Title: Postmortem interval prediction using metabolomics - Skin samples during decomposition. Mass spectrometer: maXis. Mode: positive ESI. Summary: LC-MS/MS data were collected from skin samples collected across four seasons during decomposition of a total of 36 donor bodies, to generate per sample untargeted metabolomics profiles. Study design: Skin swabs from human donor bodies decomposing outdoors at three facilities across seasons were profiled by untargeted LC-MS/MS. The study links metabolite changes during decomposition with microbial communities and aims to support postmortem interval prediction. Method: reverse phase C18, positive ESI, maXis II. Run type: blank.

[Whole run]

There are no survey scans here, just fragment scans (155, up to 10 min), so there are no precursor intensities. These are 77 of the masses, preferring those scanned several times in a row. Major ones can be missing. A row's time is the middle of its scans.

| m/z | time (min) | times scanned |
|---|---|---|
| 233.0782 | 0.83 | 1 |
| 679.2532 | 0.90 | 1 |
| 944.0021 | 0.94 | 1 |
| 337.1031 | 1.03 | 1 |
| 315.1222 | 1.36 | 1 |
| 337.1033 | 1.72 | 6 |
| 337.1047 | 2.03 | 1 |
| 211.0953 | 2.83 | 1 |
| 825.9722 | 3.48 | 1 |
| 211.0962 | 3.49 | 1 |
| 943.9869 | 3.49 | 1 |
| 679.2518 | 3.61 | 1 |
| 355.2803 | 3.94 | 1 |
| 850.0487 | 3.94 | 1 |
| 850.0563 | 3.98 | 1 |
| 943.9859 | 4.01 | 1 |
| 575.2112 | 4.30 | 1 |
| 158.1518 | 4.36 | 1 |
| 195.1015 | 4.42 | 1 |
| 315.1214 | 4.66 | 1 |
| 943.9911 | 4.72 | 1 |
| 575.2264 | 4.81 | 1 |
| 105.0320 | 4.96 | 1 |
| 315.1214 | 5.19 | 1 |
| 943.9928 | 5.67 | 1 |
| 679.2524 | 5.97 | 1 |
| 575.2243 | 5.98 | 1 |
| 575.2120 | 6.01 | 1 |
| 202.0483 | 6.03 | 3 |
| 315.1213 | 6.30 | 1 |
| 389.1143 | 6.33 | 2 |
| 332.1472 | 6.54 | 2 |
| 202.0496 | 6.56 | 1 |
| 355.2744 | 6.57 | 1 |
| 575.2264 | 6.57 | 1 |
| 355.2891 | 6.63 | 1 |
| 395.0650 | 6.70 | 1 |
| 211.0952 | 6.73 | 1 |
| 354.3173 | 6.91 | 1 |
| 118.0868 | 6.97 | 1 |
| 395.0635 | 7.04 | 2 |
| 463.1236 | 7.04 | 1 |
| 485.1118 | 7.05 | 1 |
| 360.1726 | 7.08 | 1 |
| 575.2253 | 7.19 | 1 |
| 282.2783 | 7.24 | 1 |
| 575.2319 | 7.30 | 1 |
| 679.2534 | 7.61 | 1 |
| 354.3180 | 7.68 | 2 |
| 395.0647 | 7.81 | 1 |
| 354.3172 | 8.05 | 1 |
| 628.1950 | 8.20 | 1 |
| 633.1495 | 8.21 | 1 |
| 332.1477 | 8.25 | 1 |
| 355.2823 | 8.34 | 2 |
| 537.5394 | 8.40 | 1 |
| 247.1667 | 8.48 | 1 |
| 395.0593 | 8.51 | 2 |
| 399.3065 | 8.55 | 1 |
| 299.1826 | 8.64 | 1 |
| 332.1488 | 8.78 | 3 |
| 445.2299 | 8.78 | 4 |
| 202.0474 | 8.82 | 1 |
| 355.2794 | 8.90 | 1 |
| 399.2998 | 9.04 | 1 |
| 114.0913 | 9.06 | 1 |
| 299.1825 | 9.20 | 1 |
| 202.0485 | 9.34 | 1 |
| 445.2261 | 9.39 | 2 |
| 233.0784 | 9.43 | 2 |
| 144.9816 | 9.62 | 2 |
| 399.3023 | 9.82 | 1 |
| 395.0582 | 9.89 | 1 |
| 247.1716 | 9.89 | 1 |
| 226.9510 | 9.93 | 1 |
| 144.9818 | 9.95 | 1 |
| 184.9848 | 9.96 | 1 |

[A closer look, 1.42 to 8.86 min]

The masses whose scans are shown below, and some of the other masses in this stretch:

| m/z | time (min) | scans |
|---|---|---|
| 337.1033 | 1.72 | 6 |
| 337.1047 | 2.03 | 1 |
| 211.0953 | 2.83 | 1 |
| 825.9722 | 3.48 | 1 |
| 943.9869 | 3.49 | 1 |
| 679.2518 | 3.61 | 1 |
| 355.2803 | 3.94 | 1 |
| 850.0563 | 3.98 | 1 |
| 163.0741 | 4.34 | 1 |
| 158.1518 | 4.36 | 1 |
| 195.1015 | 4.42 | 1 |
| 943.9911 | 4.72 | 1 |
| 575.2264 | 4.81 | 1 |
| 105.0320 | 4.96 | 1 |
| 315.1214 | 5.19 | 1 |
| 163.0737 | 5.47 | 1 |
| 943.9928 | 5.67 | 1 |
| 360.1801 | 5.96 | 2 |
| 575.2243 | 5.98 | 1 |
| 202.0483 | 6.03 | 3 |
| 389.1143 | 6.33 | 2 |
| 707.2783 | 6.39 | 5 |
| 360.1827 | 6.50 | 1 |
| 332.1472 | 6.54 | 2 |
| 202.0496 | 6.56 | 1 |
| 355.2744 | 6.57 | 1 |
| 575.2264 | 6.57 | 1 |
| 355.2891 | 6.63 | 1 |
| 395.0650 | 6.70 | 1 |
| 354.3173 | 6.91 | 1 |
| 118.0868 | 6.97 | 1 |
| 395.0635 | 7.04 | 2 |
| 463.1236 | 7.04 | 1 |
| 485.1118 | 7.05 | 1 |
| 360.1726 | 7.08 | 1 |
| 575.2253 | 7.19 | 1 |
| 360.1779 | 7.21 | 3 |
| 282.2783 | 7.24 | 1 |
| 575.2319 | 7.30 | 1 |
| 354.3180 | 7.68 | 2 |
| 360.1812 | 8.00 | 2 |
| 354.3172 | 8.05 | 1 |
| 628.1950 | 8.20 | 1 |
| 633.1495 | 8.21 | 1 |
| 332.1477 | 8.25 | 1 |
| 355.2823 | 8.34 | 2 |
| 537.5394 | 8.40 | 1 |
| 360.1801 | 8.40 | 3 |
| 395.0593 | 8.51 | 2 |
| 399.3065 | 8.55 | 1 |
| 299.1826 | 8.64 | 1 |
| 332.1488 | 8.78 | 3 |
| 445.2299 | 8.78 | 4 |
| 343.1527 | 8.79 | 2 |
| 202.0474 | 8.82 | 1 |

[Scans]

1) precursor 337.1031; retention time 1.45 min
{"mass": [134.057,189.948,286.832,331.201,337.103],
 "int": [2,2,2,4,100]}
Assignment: Composition C18H18NaO5+; not identified further. This ion alone may not settle the call.

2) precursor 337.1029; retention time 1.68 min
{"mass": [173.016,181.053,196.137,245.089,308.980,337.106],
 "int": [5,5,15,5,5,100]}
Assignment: Tentative composition C20H17O5+. A better scan would help confirm this.

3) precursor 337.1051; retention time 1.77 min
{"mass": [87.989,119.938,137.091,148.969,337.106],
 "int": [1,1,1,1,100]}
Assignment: Tentative composition C20H17O5+. A better scan would help confirm this.

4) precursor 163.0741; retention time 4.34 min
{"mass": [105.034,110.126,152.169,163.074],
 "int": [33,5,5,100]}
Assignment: Tentative composition C10H11O2+.
Chance of each structure for C10H10O2 [M+H]+: Allyl benzoate, C=CCOC(=O)c1ccccc1: 34%; other: 66%
Assigned peaks: 105.034 C7H5O+; 163.074 C10H11O2+ (precursor)

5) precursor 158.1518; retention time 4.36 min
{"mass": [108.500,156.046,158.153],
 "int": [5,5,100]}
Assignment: Tentative composition C9H20NO+. A better scan would help confirm this.

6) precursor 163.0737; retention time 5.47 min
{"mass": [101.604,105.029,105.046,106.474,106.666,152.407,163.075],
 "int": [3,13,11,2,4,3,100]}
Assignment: Composition C10H11O2+; not identified further. A better scan would help confirm this.

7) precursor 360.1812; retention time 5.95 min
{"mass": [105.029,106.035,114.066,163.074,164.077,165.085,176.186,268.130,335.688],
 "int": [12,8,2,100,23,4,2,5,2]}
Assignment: Composition C20H26NO5+; not identified further. A better scan would help confirm this. Much of the strong signal is not assigned to this ion.

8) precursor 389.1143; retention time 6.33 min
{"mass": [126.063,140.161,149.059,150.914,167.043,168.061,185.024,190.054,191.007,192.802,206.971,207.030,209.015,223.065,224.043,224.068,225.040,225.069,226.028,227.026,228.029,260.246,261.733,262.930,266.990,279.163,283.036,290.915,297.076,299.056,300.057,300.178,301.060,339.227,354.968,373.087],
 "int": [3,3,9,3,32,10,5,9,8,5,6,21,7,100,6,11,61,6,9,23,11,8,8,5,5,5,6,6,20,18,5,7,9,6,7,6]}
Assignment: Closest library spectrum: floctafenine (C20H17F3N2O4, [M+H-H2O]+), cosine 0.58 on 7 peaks; too weak to name it.

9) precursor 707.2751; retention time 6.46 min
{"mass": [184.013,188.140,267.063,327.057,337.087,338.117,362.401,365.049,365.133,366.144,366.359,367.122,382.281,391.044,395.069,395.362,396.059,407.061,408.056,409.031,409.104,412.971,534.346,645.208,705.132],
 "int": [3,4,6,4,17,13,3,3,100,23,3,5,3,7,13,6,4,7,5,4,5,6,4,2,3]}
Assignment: Tentative composition C40H44NaO10+. This ion alone may not settle the call.

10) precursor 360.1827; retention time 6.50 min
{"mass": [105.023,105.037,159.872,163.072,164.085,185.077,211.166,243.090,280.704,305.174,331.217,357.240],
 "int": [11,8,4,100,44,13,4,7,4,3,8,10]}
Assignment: Tentative composition C20H26NO5+. A better scan would help confirm this. Much of the strong signal is not assigned to this ion.

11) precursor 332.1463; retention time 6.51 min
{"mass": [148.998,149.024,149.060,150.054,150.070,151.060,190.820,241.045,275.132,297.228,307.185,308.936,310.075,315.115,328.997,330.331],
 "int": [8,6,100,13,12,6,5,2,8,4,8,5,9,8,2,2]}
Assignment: Likely formula C18H18O5 ([M+NH4]+, ion C18H22NO5+). A better scan would help confirm this.
Chance of each structure for C18H18O5 [M+NH4]+: Diethylene glycol dibenzoate, O=C(OCCOCCOC(=O)c1ccccc1)c1ccccc1: 43%; other: 57%
Assigned peaks: 149.024 C8H5O3+; 149.060 C9H9O2+; 150.054 C8H8NO2+

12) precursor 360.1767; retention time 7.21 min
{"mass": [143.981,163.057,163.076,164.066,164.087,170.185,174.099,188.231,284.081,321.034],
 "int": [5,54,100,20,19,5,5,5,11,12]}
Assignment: Tentative composition C20H26NO5+. A better scan would help confirm this. Much of the strong signal is not assigned to this ion.

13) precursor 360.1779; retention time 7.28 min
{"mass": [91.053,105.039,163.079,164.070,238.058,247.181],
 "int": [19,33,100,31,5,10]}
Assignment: Composition C20H26NO5+; not identified further. A better scan would help confirm this. Much of the strong signal is not assigned to this ion.

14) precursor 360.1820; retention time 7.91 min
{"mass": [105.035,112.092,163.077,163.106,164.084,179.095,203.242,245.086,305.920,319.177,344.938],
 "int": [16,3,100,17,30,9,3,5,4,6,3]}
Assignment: [M+NH4]+ of C20H22O5; best candidate, uncertain: Di(propylene glycol) dibenzoate, CC(COCC(C)OC(=O)c1ccccc1)OC(=O)c1ccccc1. Class: Benzene and substituted derivatives.
Chance of each structure for C20H22O5 [M+NH4]+: Di(propylene glycol) dibenzoate, CC(COCC(C)OC(=O)c1ccccc1)OC(=O)c1ccccc1: 60%; 2-(2-benzoyloxypropoxy)propyl benzoate, CC(COC(=O)c1ccccc1)OCC(C)OC(=O)c1ccccc1: 14%; 2-(1-benzoyloxypropan-2-yloxy)propyl benzoate, CC(COC(=O)c1ccccc1)OC(C)COC(=O)c1ccccc1: 6%; 3-(3-benzoyloxypropoxy)propyl benzoate, O=C(OCCCOCCCOC(=O)c1ccccc1)c1ccccc1: 4%; other: 16%
Assigned peaks: 105.035 C7H5O+; 163.077 C10H11O2+

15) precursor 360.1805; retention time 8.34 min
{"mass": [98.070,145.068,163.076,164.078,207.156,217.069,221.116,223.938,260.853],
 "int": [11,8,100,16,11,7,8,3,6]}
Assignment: Tentative composition C20H26NO5+.
Assigned peaks: 163.076 C10H11O2+; 221.116 C13H17O3+

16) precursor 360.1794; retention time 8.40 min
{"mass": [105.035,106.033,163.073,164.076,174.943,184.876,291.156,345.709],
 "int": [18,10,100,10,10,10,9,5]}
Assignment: Composition C20H26NO5+; not identified further. A better scan would help confirm this. Much of the strong signal is not assigned to this ion.

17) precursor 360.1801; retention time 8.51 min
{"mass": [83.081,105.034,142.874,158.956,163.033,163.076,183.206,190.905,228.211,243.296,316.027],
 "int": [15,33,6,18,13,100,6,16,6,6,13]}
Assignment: Tentative composition C20H26NO5+.
Assigned peaks: 105.034 C7H5O+; 163.076 C10H11O2+

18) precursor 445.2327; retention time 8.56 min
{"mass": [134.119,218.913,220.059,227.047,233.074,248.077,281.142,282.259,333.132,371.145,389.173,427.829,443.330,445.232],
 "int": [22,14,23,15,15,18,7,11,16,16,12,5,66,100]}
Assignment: Neutral losses: C4H8 to 389.173. Small ions: 134.119 C6H16NO2+.

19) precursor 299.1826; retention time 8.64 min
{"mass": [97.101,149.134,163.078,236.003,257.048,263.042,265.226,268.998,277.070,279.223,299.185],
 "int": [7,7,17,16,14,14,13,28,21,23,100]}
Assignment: Small ions: 149.134 C11H17+, 97.101 C7H13+.

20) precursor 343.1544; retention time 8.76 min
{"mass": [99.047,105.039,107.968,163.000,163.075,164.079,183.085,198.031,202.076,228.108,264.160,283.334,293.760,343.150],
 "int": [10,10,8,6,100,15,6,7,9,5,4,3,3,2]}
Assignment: [M+H]+ of C20H22O5; best candidate, uncertain: Di(propylene glycol) dibenzoate, CC(COCC(C)OC(=O)c1ccccc1)OC(=O)c1ccccc1.
Chance of each structure for C20H22O5 [M+H]+: Di(propylene glycol) dibenzoate, CC(COCC(C)OC(=O)c1ccccc1)OC(=O)c1ccccc1: 68%; other: 32%
Assigned peaks: 163.075 C10H11O2+; 343.150 C20H23O5+ (precursor)

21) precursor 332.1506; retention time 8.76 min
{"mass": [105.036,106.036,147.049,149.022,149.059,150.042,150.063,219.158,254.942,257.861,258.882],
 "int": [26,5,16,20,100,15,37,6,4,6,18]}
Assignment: Likely Diethylene glycol dibenzoate, O=C(OCCOCCOC(=O)c1ccccc1)c1ccccc1 (C18H18O5, [M+NH4]+). A better scan would help confirm this.
Chance of each structure for C18H18O5 [M+NH4]+: Diethylene glycol dibenzoate, O=C(OCCOCCOC(=O)c1ccccc1)c1ccccc1: 79%; other: 21%
Assigned peaks: 149.022 C8H5O3+; 149.059 C9H9O2+ (*CCOC(=O)c1ccccc1); 150.042 C4H8NO5+

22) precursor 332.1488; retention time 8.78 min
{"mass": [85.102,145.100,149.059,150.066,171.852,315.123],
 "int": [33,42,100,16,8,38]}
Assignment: Tentative composition C18H22NO5+.
Chance of each structure for C18H18O5 [M+NH4]+: Diethylene glycol dibenzoate, O=C(OCCOCCOC(=O)c1ccccc1)c1ccccc1: 18%; other: 82%
Assigned peaks: 85.102 C6H13+; 145.100 C11H13+; 149.059 C9H9O2+; 315.123 C18H19O5+

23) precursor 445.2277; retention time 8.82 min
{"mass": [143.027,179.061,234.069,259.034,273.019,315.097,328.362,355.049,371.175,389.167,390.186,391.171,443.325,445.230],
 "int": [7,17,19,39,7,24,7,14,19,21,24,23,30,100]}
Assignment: Tentative composition C20H39NaO7P+. This ion alone may not settle the call.

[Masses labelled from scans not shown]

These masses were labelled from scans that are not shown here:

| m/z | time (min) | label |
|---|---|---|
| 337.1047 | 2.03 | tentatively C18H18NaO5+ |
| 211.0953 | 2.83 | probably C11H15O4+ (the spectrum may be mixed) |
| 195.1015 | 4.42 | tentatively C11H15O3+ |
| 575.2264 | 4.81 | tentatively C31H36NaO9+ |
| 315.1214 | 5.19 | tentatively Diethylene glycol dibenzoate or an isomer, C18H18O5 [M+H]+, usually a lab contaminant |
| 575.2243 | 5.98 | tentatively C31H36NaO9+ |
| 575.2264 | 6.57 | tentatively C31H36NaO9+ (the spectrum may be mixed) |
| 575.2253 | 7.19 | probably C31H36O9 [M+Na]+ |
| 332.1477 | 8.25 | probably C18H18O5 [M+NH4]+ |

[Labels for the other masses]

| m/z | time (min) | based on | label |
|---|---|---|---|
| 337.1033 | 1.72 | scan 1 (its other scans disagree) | probably C18H18NaO5+ |
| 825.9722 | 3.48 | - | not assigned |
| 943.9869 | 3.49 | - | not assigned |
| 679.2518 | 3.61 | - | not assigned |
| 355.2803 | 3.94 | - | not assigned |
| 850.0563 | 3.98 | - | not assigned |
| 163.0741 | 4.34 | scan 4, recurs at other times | tentatively C10H11O2+ (perhaps background, or a peak's tail) |
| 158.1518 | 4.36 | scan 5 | tentatively C9H20NO+ |
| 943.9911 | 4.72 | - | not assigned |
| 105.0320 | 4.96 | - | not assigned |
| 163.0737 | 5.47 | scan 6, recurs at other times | probably C10H11O2+ (perhaps background, or a peak's tail) |
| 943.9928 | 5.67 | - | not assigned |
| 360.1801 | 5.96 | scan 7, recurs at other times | probably C20H26NO5+ (the spectrum may be mixed) (perhaps background, or a peak's tail) |
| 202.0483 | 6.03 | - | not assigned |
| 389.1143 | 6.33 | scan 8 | not assigned |
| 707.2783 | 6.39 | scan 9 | tentatively C40H44NaO10+ |
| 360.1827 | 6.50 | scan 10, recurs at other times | tentatively C20H26NO5+ (the spectrum may be mixed) (perhaps background, or a peak's tail) |
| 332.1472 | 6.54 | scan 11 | probably C18H18O5 [M+NH4]+ |
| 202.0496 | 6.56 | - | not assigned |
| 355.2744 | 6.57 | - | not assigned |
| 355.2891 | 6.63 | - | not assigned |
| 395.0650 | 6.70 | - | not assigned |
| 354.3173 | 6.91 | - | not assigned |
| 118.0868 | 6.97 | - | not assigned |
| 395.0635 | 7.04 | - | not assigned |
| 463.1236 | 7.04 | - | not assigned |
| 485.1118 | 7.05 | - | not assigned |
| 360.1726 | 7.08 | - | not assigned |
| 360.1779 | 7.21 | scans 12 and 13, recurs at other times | tentatively C20H26NO5+ (the spectrum may be mixed) (perhaps background, or a peak's tail) |
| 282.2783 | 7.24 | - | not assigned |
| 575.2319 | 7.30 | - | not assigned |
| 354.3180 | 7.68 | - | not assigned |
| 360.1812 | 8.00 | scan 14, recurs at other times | tentatively Di(propylene glycol) dibenzoate, C20H22O5 [M+NH4]+, usually a lab contaminant (perhaps background, or a peak's tail) |
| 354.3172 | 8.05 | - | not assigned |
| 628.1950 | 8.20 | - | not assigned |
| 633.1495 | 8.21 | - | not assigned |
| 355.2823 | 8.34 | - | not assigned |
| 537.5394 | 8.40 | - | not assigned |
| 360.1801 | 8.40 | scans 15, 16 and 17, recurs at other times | tentatively C20H26NO5+ (perhaps background, or a peak's tail) |
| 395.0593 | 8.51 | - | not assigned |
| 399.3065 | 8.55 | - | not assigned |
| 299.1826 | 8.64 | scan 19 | not assigned |
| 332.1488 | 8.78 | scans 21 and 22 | likely Diethylene glycol dibenzoate, C18H18O5 [M+NH4]+, usually a lab contaminant |
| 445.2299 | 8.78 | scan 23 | tentatively C20H39NaO7P+ |
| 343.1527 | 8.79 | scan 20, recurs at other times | tentatively Di(propylene glycol) dibenzoate, C20H22O5 [M+H]+, usually a lab contaminant (perhaps background, or a peak's tail) |
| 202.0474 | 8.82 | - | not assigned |